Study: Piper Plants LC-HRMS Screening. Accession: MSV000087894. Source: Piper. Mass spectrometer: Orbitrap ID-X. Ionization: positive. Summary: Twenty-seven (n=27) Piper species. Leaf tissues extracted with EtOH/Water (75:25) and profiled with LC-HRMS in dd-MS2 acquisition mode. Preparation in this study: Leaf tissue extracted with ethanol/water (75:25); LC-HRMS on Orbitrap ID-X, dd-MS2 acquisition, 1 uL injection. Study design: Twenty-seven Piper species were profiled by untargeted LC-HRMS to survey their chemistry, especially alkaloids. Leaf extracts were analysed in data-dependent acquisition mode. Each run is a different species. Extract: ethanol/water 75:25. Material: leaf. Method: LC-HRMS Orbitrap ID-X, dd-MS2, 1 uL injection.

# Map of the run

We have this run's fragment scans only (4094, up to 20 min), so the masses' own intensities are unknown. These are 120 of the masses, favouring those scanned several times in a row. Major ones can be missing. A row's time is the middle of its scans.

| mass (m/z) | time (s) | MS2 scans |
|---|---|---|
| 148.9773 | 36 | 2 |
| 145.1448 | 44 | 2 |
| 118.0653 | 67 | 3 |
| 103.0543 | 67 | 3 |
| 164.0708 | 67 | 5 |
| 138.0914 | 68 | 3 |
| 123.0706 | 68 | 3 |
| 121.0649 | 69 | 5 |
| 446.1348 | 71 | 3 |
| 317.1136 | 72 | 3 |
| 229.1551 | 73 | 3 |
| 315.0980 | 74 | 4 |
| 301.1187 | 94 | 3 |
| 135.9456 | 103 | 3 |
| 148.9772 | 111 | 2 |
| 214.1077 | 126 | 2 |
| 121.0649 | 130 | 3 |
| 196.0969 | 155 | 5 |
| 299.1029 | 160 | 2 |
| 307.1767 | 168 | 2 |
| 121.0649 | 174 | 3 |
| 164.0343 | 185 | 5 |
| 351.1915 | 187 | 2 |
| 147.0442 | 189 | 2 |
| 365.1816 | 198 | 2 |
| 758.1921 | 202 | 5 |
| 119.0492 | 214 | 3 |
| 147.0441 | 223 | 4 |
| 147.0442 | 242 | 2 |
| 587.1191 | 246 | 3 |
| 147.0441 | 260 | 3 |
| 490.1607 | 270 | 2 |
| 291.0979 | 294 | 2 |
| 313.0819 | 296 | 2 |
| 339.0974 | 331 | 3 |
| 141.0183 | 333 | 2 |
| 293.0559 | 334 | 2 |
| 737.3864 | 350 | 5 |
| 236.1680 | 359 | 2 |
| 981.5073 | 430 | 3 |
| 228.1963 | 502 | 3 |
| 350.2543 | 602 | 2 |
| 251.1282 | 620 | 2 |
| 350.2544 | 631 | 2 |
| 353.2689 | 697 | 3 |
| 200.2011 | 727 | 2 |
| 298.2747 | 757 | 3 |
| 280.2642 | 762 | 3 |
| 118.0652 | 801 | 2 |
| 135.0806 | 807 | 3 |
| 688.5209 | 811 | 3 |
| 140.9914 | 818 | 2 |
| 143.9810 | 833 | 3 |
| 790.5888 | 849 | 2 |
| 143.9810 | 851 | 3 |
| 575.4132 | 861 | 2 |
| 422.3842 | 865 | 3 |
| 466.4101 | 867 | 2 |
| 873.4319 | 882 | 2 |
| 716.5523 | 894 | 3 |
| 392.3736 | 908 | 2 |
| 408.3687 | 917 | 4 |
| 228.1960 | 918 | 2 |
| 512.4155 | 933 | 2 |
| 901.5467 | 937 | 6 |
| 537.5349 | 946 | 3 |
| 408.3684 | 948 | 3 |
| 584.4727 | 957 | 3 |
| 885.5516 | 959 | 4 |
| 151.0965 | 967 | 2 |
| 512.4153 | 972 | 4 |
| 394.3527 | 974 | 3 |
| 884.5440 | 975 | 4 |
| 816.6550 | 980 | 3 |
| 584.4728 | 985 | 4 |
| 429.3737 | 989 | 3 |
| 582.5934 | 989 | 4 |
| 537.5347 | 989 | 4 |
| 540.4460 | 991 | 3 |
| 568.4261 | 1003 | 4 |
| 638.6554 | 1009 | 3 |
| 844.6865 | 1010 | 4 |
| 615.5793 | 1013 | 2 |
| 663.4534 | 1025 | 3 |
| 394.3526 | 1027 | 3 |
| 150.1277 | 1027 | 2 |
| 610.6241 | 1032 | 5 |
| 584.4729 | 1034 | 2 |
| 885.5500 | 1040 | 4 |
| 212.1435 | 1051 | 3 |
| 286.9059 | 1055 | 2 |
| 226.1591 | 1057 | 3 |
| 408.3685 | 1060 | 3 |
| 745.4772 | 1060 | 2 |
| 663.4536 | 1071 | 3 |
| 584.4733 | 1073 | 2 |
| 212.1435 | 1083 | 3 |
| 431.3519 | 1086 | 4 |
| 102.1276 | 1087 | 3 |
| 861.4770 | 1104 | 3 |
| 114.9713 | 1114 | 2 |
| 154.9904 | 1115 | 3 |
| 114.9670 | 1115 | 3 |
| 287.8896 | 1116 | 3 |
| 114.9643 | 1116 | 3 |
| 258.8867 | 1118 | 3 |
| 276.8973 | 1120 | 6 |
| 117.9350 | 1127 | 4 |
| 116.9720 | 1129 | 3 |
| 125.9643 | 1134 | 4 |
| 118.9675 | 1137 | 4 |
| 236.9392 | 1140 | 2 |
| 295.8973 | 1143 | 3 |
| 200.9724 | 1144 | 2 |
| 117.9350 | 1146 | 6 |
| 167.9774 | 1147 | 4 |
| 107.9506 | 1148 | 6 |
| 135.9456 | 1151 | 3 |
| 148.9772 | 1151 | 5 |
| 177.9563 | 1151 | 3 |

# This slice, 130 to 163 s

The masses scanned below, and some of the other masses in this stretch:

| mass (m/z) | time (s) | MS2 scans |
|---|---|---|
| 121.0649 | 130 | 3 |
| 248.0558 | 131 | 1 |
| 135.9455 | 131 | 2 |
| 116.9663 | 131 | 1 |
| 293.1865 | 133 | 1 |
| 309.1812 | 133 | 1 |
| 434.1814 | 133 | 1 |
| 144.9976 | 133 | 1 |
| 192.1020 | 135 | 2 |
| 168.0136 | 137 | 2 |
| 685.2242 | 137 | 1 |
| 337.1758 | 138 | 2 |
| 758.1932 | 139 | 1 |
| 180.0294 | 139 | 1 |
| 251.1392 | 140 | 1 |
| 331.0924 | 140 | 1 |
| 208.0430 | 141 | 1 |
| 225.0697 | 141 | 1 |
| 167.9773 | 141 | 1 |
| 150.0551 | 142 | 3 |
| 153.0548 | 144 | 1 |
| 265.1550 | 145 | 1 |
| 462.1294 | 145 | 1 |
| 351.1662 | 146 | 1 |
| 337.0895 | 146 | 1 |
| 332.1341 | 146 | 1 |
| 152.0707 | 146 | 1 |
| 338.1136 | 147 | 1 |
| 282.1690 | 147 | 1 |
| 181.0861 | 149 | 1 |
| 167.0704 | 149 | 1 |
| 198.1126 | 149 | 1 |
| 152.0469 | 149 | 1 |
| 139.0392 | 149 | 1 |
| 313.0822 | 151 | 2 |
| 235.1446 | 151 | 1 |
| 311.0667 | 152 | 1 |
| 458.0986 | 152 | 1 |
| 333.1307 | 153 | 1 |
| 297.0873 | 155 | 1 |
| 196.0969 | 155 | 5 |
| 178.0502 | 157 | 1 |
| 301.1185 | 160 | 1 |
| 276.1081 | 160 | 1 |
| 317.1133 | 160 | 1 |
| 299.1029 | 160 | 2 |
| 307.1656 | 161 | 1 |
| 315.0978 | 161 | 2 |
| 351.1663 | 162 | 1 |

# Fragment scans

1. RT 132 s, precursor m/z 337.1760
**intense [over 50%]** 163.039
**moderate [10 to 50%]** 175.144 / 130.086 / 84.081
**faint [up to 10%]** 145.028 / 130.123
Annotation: C17H25N2O5+; most likely C17H24N2O5 as [M+H]+. No structure assigned. Estimated probability 0.95.
Annotated peaks: 84.081 C5H10N+; 130.086 C6H12NO2+; 130.123 C7H16NO+; 145.028 C9H5O2+ (C8H20N2O3 lost); 163.039 C9H7O3+ (C8H18N2O2 lost); 175.144 C8H19N2O2+ (C9H6O3 lost)
Ranked candidates for C17H24N2O5 [M+H]+: 10% CN(C)CCCCC(NC(=O)C=Cc1ccc(O)c(O)c1)C(=O)O (in silico); 4% CN(C)C(CCCCNC(=O)C=Cc1ccc(O)c(O)c1)C(=O)O (in silico); 86% something else

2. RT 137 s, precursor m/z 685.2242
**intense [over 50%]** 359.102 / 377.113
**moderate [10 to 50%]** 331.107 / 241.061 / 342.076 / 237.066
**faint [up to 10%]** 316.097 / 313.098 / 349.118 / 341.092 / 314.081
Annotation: Tentative formulas, best first: C33H37N2O14+ 0.22.

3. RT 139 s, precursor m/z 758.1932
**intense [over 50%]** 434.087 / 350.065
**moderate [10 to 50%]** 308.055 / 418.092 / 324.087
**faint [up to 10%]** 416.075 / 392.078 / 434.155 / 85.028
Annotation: Tentative composition C35H36NO18+. Estimated probability 0.53.
Annotated peaks: 85.028 C4H5O2+; 308.055 C17H10NO5+; 324.087 C18H14NO5+; 350.065 C19H12NO6+; 416.075 C23H14NO7+; 418.092 C23H16NO7+; 434.087 C23H16NO8+

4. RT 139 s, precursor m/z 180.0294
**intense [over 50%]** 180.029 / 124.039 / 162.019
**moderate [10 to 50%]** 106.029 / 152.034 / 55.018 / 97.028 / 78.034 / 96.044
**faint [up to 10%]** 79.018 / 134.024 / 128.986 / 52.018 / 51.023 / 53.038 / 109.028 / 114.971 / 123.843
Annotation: Ion formula C8H6NO4+; adduct and structure open. Estimated probability 1.00.
Annotated peaks: 51.023 C4H3+ (C4H3NO4 lost); 52.018 C3H2N+ (C5H4O4 lost); 55.018 C3H3O+ (C5H3NO3 lost); 78.034 C5H4N+ (C3H2O4 lost); 79.018 C5H3O+ (C3H3NO3 lost); 96.044 C5H6NO+ (C3O3 lost); 97.028 C5H5O2+ (C3HNO2 lost); 106.029 C6H4NO+ (C2H2O3 lost); 109.028 C6H5O2+ (C2HNO2 lost); 124.039 C6H6NO2+ (C2O2 lost); 134.024 C7H4NO2+ (CH2O2 lost); 152.034 C7H6NO3+ (CO lost); 180.029 precursor

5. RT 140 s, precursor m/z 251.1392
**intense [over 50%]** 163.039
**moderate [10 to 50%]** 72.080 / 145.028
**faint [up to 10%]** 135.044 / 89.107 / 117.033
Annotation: Formula C13H18N2O3, ion [M+H]+. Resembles Caffeoyl putrescin (NCCCCNC(=O)C=Cc1ccc(O)c(O)c1) but not peak for peak; possibly an isomer. Belongs to Cinnamic acids and derivatives.
Annotated peaks: 72.080 C4H10N+ (C9H9NO3 lost); 89.107 C4H13N2+ (C9H6O3 lost); 117.033 C8H5O+ (C5H14N2O2 lost); 135.044 C8H7O2+ (C5H12N2O lost); 163.039 C9H7O3+ (C4H12N2 lost)

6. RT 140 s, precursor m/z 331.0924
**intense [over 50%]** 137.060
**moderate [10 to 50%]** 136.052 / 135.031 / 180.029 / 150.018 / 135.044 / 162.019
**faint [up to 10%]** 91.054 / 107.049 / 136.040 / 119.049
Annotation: Formula C16H14N2O6 ([M+H]+), rings plus double bonds: 11. No structure assigned.
Annotated peaks: 91.054 C7H7+; 107.049 C7H7O+; 119.049 C8H7O+; 135.031 C7H5NO2+•; 135.044 C8H7O2+ (C8H8N2O4 lost); 136.052 C8H8O2+•; 137.060 C8H9O2+ (C8H6N2O4 lost); 150.018 C7H4NO3+ (C9H11NO3 lost); 180.029 C8H6NO4+ (C8H9NO2 lost)

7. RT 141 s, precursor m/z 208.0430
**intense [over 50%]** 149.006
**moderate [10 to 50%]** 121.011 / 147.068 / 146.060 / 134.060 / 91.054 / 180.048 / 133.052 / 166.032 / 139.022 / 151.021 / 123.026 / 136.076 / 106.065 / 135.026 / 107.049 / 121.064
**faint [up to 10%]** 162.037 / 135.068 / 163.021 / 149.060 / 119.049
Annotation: Ion formula C10H10NO2S+; adduct and structure open. Estimated probability 0.92.
Annotated peaks: 91.054 C7H7+ (C3H3NO2S lost); 106.065 C7H8N+ (C3H2O2S lost); 107.049 C7H7O+ (C3H3NOS lost); 119.049 C8H7O+ (C2H3NOS lost); 121.011 C7H5S+ (C3H5NO2 lost); 121.064 C8H9O+ (C2HNOS lost); 123.026 C7H7S+ (C3H3NO2 lost); 133.052 C8H7NO+•; 134.060 C8H8NO+ (C2H2OS lost); 135.026 C8H7S+ (C2H3NO2 lost); 136.076 C8H10NO+ (C2OS lost); 139.022 C7H7OS+ (C3H3NO lost); 146.060 C9H8NO+ (CH2OS lost); 147.068 C9H9NO+•; 149.006 C8H5OS+ (C2H5NO lost); 149.060 C9H9O2+ (CHNS lost); 151.021 C8H7OS+ (C2H3NO lost); 162.037 C9H8NS+ (CH2O2 lost); 163.021 C9H7OS+ (CH3NO lost); 166.032 C8H8NOS+ (C2H2O lost); 180.048 C9H10NOS+ (CO lost)

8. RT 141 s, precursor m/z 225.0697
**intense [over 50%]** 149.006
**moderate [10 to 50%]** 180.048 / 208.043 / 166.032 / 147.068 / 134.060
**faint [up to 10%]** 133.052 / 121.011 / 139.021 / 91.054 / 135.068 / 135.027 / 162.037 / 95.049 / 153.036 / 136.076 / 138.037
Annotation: C10H13N2O2S+; most likely C10H12N2O2S as [M+H]+. No structure assigned. Estimated probability 0.92.
Annotated peaks: 91.054 C7H7+ (C3H6N2O2S lost); 95.049 C6H7O+ (C4H6N2OS lost); 121.011 C7H5S+ (C3H8N2O2 lost); 134.060 C8H8NO+ (C2H5NOS lost); 135.027 C8H7S+ (C2H6N2O2 lost); 136.076 C8H10NO+ (C2H3NOS lost); 138.037 C7H8NS+ (C3H5NO2 lost); 139.021 C7H7OS+ (C3H6N2O lost); 147.068 C9H9NO+•; 149.006 C8H5OS+ (C2H8N2O lost); 153.036 C8H9OS+ (C2H4N2O lost); 162.037 C9H8NS+ (CH5NO2 lost); 166.032 C8H8NOS+ (C2H5NO lost); 180.048 C9H10NOS+ (CH3NO lost); 208.043 C10H10NO2S+ (NH3 lost)
Ranked candidates for C10H12N2O2S [M+H]+: 6% NCCc1cc(O)c2c(c1)SCC(=O)N2 (in silico); 4% NCCc1cc(O)c2c(c1)SC(=O)CN2 (in silico); 3% NCCc1ccc(O)c2c1SC(C=O)N2; 3% NCCc1ccc(O)c2c1SCC(=O)N2 (in silico); 84% something else

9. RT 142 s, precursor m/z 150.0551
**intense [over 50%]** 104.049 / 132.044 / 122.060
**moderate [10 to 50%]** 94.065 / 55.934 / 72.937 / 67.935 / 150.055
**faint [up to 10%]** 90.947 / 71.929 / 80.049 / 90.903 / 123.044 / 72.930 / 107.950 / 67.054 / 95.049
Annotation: C8H8NO2+; most likely C8H7NO2 as [M+H]+. No structure assigned. Estimated probability 0.96.
Annotated peaks: 67.054 C5H7+ (C3HNO2 lost); 80.049 C5H6N+ (C3H2O2 lost); 94.065 C6H8N+ (C2O2 lost); 95.049 C6H7O+ (C2HNO lost); 104.049 C7H6N+ (CH2O2 lost); 122.060 C7H8NO+ (CO lost); 123.044 C7H7O2+ (HCN lost); 132.044 C8H6NO+ (H2O lost); 150.055 precursor
Ranked candidates for C8H7NO2 [M+H]+: 31% 5,6-Dihydroxyindole, Oc1cc2cc[nH]c2cc1O; 4% 3H-indole-2,3-diol, OC1=Nc2ccccc2C1O; 65% something else

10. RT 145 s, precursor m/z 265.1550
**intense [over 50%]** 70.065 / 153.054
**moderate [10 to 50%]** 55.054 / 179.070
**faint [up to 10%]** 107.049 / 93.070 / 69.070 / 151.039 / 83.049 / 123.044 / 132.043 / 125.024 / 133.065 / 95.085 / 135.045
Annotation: Tentative composition C14H21N2O3+. Estimated probability 0.59.
Annotated peaks: 55.054 C4H7+; 69.070 C5H9+ (C9H12N2O3 lost); 70.065 C4H8N+ (C10H13NO3 lost); 83.049 C5H7O+ (C9H14N2O2 lost); 93.070 C7H9+ (C7H12N2O3 lost); 95.085 C7H11+ (C7H10N2O3 lost); 107.049 C7H7O+ (C7H14N2O2 lost); 123.044 C7H7O2+ (C7H14N2O lost); 125.024 C6H5O3+ (C8H16N2 lost); 132.043 C8H6NO+ (C6H15NO2 lost); 133.065 C9H9O+ (C5H12N2O2 lost); 135.045 C8H7O2+ (C6H14N2O lost); 151.039 C8H7O3+ (C6H14N2 lost); 153.054 C8H9O3+ (C6H12N2 lost); 179.070 C10H11O3+ (C4H10N2 lost)

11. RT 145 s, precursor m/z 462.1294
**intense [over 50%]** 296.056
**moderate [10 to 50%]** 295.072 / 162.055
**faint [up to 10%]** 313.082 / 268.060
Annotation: Tentative formulas, best first: C24H20N3O7+ 0.69. Top candidate: [M+H]+ of C24H19N3O7. Under C24H20N3O7+: peaks explained: 313.082 C16H13N2O5+, 296.056 C16H10NO5+, 295.072 C16H11N2O4+, 268.060 C15H10NO4+, 162.055 C9H8NO2+.

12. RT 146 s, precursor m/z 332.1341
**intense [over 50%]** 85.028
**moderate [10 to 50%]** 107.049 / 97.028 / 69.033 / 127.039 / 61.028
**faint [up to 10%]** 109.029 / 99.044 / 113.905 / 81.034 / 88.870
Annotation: Ion formula C14H22NO8+; adduct and structure open. Estimated probability 1.00. Likely class: Organooxygen compounds.
Annotated peaks: 61.028 C2H5O2+; 69.033 C4H5O+; 81.034 C5H5O+; 85.028 C4H5O2+; 97.028 C5H5O2+; 99.044 C5H7O2+; 107.049 C7H7O+; 109.029 C6H5O2+; 127.039 C6H7O3+

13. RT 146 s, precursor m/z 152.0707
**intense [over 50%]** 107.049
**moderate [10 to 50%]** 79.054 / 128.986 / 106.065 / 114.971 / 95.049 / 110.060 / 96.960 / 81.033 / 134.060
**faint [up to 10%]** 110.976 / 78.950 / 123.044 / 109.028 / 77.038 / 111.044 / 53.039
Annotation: Ion formula C8H10NO2+; adduct and structure open. Estimated probability 1.00. Likely class: Phenols. May be an in-source fragment.
Annotated peaks: 53.039 C4H5+ (C4H5NO2 lost); 77.038 C6H5+ (C2H5NO2 lost); 79.054 C6H7+ (C2H3NO2 lost); 81.033 C5H5O+ (C3H5NO lost); 95.049 C6H7O+ (C2H3NO lost); 106.065 C7H8N+ (CH2O2 lost); 107.049 C7H7O+ (CH3NO lost); 109.028 C6H5O2+ (C2H5N lost); 110.060 C6H8NO+ (C2H2O lost); 111.044 C6H7O2+ (C2H3N lost); 123.044 C7H7O2+ (CH3N lost); 134.060 C8H8NO+ (H2O lost)

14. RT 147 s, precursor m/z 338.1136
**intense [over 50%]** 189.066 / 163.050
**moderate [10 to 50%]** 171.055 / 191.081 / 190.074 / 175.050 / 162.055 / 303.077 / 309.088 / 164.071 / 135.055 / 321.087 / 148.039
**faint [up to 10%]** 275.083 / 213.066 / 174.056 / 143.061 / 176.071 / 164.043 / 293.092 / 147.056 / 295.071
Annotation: C18H16N3O4+; most likely C18H15N3O4 as [M+H]+. No structure assigned. Estimated probability 0.83.
Annotated peaks: 135.055 C7H7N2O+; 143.061 C9H7N2+ (C9H9NO4 lost); 147.056 C8H7N2O+ (C10H9NO3 lost); 148.039 C8H6NO2+ (C10H10N2O2 lost); 162.055 C9H8NO2+ (C9H8N2O2 lost); 163.050 C8H7N2O2+ (C10H9NO2 lost); 164.071 C9H10NO2+ (C9H6N2O2 lost); 171.055 C10H7N2O+ (C8H9NO3 lost); 174.056 C10H8NO2+ (C8H8N2O2 lost); 175.050 C9H7N2O2+ (C9H9NO2 lost); 176.071 C10H10NO2+ (C8H6N2O2 lost); 189.066 C10H9N2O2+ (C8H7NO2 lost); 190.074 C10H10N2O2+•; 191.081 C10H11N2O2+ (C8H5NO2 lost); 213.066 C12H9N2O2+ (C6H7NO2 lost); 293.092 C17H13N2O3+ (CH3NO lost); 295.071 C16H11N2O4+ (C2H5N lost); 303.077 C18H11N2O3+ (H2O + NH3 lost); 309.088 C17H13N2O4+ (CH3N lost); 321.087 C18H13N2O4+ (NH3 lost)

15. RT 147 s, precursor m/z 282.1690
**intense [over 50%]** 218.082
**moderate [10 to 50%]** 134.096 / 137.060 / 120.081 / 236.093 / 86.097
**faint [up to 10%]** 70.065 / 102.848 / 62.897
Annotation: Fragments with one fitting formula: 137.060 C8H9O2+, 134.096 C9H12N+, 120.081 C8H10N+, 86.097 C5H12N+, 70.065 C4H8N+. Commonly read as 120.081 (phenylalanine immonium), though other structures fit.

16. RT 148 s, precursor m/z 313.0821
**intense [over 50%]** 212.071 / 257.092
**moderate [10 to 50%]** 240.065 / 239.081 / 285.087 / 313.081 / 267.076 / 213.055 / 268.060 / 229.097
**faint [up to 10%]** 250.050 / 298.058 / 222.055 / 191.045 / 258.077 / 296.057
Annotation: C16H13N2O5+; most likely C16H12N2O5 as [M+H]+. No structure assigned. Estimated probability 0.96.
Annotated peaks: 191.045 C9H7N2O3+ (C7H6O2 lost); 212.071 C13H10NO2+ (C3H3NO3 lost); 213.055 C13H9O3+ (C3H4N2O2 lost); 222.055 C14H8NO2+ (C2H5NO3 lost); 229.097 C13H13N2O2+ (C3O3 lost); 239.081 C14H11N2O2+ (C2H2O3 lost); 240.065 C14H10NO3+ (C2H3NO2 lost); 250.050 C15H8NO3+ (CH5NO2 lost); 257.092 C14H13N2O3+ (C2O2 lost); 258.077 C14H12NO4+ (C2HNO lost); 267.076 C15H11N2O3+ (CH2O2 lost); 268.060 C15H10NO4+ (CH3NO lost); 285.087 C15H13N2O4+ (CO lost); 313.081 precursor

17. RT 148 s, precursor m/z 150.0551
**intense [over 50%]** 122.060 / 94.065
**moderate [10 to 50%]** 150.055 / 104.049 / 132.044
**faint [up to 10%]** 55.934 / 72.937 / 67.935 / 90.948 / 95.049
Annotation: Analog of 6-Amino-2H-chromen-2-one (Nc1ccc2oc(=O)ccc2c1); mass difference -12.0000, -C. That gives C8H7NO2 ([M+H]+). The scaffold is a hypothesis.
Annotated peaks: 94.065 C6H8N+ (C2O2 lost); 95.049 C6H7O+ (C2HNO lost); 104.049 C7H6N+ (CH2O2 lost); 122.060 C7H8NO+ (CO lost); 132.044 C8H6NO+ (H2O lost); 150.055 precursor

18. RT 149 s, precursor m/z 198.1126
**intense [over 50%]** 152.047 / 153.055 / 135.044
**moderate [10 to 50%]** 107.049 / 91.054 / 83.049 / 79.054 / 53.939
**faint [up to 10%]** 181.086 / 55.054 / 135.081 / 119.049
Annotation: Ion formula C10H16NO3+; adduct and structure open. Estimated probability 1.00. Likely class: Phenols.
Annotated peaks: 55.054 C4H7+ (C6H9NO3 lost); 79.054 C6H7+ (C4H9NO3 lost); 83.049 C5H7O+ (C5H9NO2 lost); 91.054 C7H7+ (C3H9NO3 lost); 107.049 C7H7O+ (C3H9NO2 lost); 119.049 C8H7O+; 135.044 C8H7O2+; 135.081 C9H11O+ (CH5NO2 lost); 152.047 C8H8O3+•; 153.055 C8H9O3+ (C2H7N lost); 181.086 C10H13O3+ (NH3 lost)

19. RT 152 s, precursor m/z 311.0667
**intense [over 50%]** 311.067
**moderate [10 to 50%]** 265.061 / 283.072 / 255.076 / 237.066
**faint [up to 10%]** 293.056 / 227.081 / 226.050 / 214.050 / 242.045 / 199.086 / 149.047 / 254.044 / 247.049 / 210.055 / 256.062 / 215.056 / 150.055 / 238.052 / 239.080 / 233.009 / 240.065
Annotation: C16H11N2O5+; most likely C16H10N2O5 as [M+H]+. No structure assigned. Estimated probability 0.97.
Annotated peaks: 149.047 C8H7NO2+•; 210.055 C13H8NO2+ (C3H3NO3 lost); 214.050 C12H8NO3+ (C4H3NO2 lost); 226.050 C13H8NO3+ (C3H3NO2 lost); 227.081 C13H11N2O2+ (C3O3 lost); 237.066 C14H9N2O2+ (C2H2O3 lost); 240.065 C14H10NO3+ (C2HNO2 lost); 242.045 C13H8NO4+ (C3H3NO lost); 254.044 C14H8NO4+ (C2H3NO lost); 255.076 C14H11N2O3+ (C2O2 lost); 265.061 C15H9N2O3+ (CH2O2 lost); 283.072 C15H11N2O4+ (CO lost); 293.056 C16H9N2O4+ (H2O lost); 311.067 precursor

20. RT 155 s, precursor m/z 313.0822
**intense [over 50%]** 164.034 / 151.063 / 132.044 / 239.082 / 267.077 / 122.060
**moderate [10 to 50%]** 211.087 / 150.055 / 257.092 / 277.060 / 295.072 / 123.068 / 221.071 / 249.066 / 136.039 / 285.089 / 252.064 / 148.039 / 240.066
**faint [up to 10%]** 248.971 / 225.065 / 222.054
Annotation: C16H13N2O5+; most likely C16H12N2O5 as [M+H]+. No structure assigned. Estimated probability 0.91.
Annotated peaks: 122.060 C7H8NO+ (C9H5NO4 lost); 132.044 C8H6NO+ (C8H7NO4 lost); 136.039 C7H6NO2+ (C9H7NO3 lost); 148.039 C8H6NO2+ (C8H7NO3 lost); 150.055 C8H8NO2+ (C8H5NO3 lost); 151.063 C8H9NO2+•; 164.034 C8H6NO3+ (C8H7NO2 lost); 211.087 C13H11N2O+ (C3H2O4 lost); 221.071 C14H9N2O+ (C2H4O4 lost); 222.054 C14H8NO2+ (C2H5NO3 lost); 225.065 C13H9N2O2+ (C3H4O3 lost); 239.082 C14H11N2O2+ (C2H2O3 lost); 240.066 C14H10NO3+ (C2H3NO2 lost); 249.066 C15H9N2O2+ (CH2O2 + H2O lost); 257.092 C14H13N2O3+ (C2O2 lost); 267.077 C15H11N2O3+ (CH2O2 lost); 277.060 C16H9N2O3+ (2 H2O lost); 295.072 C16H11N2O4+ (H2O lost)

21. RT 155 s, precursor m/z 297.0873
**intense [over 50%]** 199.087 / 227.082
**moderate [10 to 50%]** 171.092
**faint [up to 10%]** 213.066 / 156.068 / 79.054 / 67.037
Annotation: Tentative composition C16H13N2O4+. Estimated probability 0.68.
Annotated peaks: 79.054 C6H7+; 199.087 C12H11N2O+ (C4H2O3 lost); 213.066 C12H9N2O2+ (C4H4O2 lost); 227.082 C13H11N2O2+ (C3H2O2 lost)
Ranked candidates for C16H12N2O4 [M+H]+: 27% CC1=NC(=Cc2ccc(C=C3N=C(C)OC3=O)cc2)C(=O)O1; 10% (2,3-dimethyl-5,10-dioxobenzo[g]quinoxalin-7-yl) acetate, CC(=O)Oc1ccc2c(c1)C(=O)c1nc(C)c(C)nc1C2=O; 63% something else

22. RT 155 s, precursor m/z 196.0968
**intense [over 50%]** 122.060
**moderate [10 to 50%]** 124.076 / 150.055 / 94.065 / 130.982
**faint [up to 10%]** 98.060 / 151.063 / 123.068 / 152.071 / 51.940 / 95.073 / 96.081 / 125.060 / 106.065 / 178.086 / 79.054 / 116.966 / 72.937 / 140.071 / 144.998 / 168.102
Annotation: Ion formula C10H14NO3+; adduct and structure open. Estimated probability 0.99.
Annotated peaks: 79.054 C6H7+ (C4H7NO3 lost); 94.065 C6H8N+ (C4H6O3 lost); 96.081 C6H10N+ (C4H4O3 lost); 98.060 C5H8NO+ (C5H6O2 lost); 106.065 C7H8N+ (C3H6O3 lost); 122.060 C7H8NO+ (C3H6O2 lost); 124.076 C7H10NO+ (C3H4O2 lost); 125.060 C7H9O2+ (C3H5NO lost); 140.071 C7H10NO2+ (C3H4O lost); 150.055 C8H8NO2+ (C2H6O lost); 152.071 C8H10NO2+ (C2H4O lost); 168.102 C9H14NO2+ (CO lost); 178.086 C10H12NO2+ (H2O lost)
Ranked candidates for C10H13NO3 [M+H]+: 10% 1-ethoxy-6-methyl-1,3-dihydrofuro[3,4-c]pyridin-7-ol, CCOC1OCc2cnc(C)c(O)c21; 90% something else

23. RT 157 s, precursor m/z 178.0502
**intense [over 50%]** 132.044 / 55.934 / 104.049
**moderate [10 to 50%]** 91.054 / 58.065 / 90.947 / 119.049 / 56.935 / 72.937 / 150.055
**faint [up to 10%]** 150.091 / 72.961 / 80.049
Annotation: Ion formula C9H8NO3+; adduct and structure open. Estimated probability 0.98.
Annotated peaks: 80.049 C5H6N+ (C4H2O3 lost); 91.054 C7H7+ (C2HNO3 lost); 104.049 C7H6N+ (C2H2O3 lost); 119.049 C8H7O+ (CHNO2 lost); 132.044 C8H6NO+ (CH2O2 lost); 150.055 C8H8NO2+ (CO lost)

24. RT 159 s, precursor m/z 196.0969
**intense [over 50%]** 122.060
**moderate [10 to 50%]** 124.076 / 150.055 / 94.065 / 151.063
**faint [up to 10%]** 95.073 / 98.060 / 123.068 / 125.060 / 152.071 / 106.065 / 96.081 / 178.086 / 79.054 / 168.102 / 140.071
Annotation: Ion formula C10H14NO3+; adduct and structure open. Estimated probability 0.99.
Annotated peaks: 79.054 C6H7+ (C4H7NO3 lost); 94.065 C6H8N+ (C4H6O3 lost); 96.081 C6H10N+ (C4H4O3 lost); 98.060 C5H8NO+ (C5H6O2 lost); 106.065 C7H8N+ (C3H6O3 lost); 122.060 C7H8NO+ (C3H6O2 lost); 124.076 C7H10NO+ (C3H4O2 lost); 125.060 C7H9O2+ (C3H5NO lost); 140.071 C7H10NO2+ (C3H4O lost); 150.055 C8H8NO2+ (C2H6O lost); 151.063 C8H9NO2+•; 152.071 C8H10NO2+ (C2H4O lost); 168.102 C9H14NO2+ (CO lost); 178.086 C10H12NO2+ (H2O lost)
Ranked candidates for C10H13NO3 [M+H]+: 10% 1-ethoxy-6-methyl-1,3-dihydrofuro[3,4-c]pyridin-7-ol, CCOC1OCc2cnc(C)c(O)c21; 90% something else

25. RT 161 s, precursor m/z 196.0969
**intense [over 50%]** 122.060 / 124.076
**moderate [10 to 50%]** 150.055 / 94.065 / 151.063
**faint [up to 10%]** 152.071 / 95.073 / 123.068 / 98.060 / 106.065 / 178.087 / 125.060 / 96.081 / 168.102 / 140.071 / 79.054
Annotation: Ion formula C10H14NO3+; adduct and structure open. Estimated probability 0.99.
Annotated peaks: 79.054 C6H7+ (C4H7NO3 lost); 94.065 C6H8N+ (C4H6O3 lost); 96.081 C6H10N+ (C4H4O3 lost); 98.060 C5H8NO+ (C5H6O2 lost); 106.065 C7H8N+ (C3H6O3 lost); 122.060 C7H8NO+ (C3H6O2 lost); 124.076 C7H10NO+ (C3H4O2 lost); 125.060 C7H9O2+ (C3H5NO lost); 140.071 C7H10NO2+ (C3H4O lost); 150.055 C8H8NO2+ (C2H6O lost); 151.063 C8H9NO2+•; 152.071 C8H10NO2+ (C2H4O lost); 168.102 C9H14NO2+ (CO lost); 178.087 C10H12NO2+ (H2O lost)
Ranked candidates for C10H13NO3 [M+H]+: 10% 1-ethoxy-6-methyl-1,3-dihydrofuro[3,4-c]pyridin-7-ol, CCOC1OCc2cnc(C)c(O)c21; 90% something else

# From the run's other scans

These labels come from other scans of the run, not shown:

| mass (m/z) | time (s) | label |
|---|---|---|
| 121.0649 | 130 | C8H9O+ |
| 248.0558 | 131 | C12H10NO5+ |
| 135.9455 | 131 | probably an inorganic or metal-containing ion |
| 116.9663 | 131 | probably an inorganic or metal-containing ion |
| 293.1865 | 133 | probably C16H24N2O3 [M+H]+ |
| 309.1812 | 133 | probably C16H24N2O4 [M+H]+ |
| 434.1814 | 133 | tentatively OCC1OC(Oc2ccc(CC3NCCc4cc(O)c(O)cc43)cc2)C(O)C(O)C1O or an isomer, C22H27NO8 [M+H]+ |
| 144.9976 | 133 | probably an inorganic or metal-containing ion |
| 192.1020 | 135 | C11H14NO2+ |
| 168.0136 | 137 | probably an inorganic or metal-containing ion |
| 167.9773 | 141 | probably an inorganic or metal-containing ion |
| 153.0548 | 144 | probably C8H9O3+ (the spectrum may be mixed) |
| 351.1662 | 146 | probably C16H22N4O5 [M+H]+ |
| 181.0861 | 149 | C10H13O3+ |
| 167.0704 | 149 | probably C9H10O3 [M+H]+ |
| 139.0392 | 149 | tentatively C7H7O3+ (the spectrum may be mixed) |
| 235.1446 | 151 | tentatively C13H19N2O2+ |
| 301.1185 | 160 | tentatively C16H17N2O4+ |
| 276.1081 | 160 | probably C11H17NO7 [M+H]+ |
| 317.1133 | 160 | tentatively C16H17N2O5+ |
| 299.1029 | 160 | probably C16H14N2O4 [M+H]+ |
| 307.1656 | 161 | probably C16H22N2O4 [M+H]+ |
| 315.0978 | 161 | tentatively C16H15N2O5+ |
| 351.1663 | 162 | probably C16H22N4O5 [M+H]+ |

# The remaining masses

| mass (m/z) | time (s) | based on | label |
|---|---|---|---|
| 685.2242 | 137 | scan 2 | unassigned |
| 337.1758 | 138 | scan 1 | probably C17H24N2O5 [M+H]+ |
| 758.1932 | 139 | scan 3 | tentatively C35H36NO18+ |
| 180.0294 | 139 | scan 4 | C8H6NO4+ |
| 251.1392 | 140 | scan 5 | tentatively Caffeoyl putrescin or an isomer, C13H18N2O3 [M+H]+ |
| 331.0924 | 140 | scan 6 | probably C16H14N2O6 [M+H]+ |
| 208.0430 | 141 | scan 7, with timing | probably [M+H-NH3]+ of the molecule that gives 225.0697 (C10H12N2O2S) |
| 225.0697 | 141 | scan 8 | probably C10H12N2O2S [M+H]+ |
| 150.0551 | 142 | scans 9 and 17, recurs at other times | probably C8H7NO2 [M+H]+ (perhaps background, or a peak's tail) |
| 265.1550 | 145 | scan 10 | tentatively C14H21N2O3+ |
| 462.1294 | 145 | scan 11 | unassigned |
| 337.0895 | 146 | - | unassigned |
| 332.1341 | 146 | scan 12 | C14H22NO8+ |
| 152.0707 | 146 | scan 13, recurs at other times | C8H10NO2+ (perhaps background, or a peak's tail) |
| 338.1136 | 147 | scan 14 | probably C18H15N3O4 [M+H]+ |
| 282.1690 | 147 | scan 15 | unassigned |
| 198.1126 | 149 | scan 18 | C10H16NO3+ |
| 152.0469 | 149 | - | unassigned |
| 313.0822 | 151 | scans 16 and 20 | probably C16H12N2O5 [M+H]+ |
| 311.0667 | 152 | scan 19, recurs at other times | probably C16H10N2O5 [M+H]+ (perhaps background, or a peak's tail) |
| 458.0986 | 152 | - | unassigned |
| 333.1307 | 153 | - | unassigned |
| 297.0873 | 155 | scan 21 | tentatively C16H13N2O4+ |
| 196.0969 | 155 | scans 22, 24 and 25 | C10H14NO3+ |
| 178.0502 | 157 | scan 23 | C9H8NO3+ |

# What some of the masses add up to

- At 141 s, 2 masses probably come from one molecule, C10H12N2O2S: 225.0697 [M+H]+ and 208.0430 [M+H-NH3]+.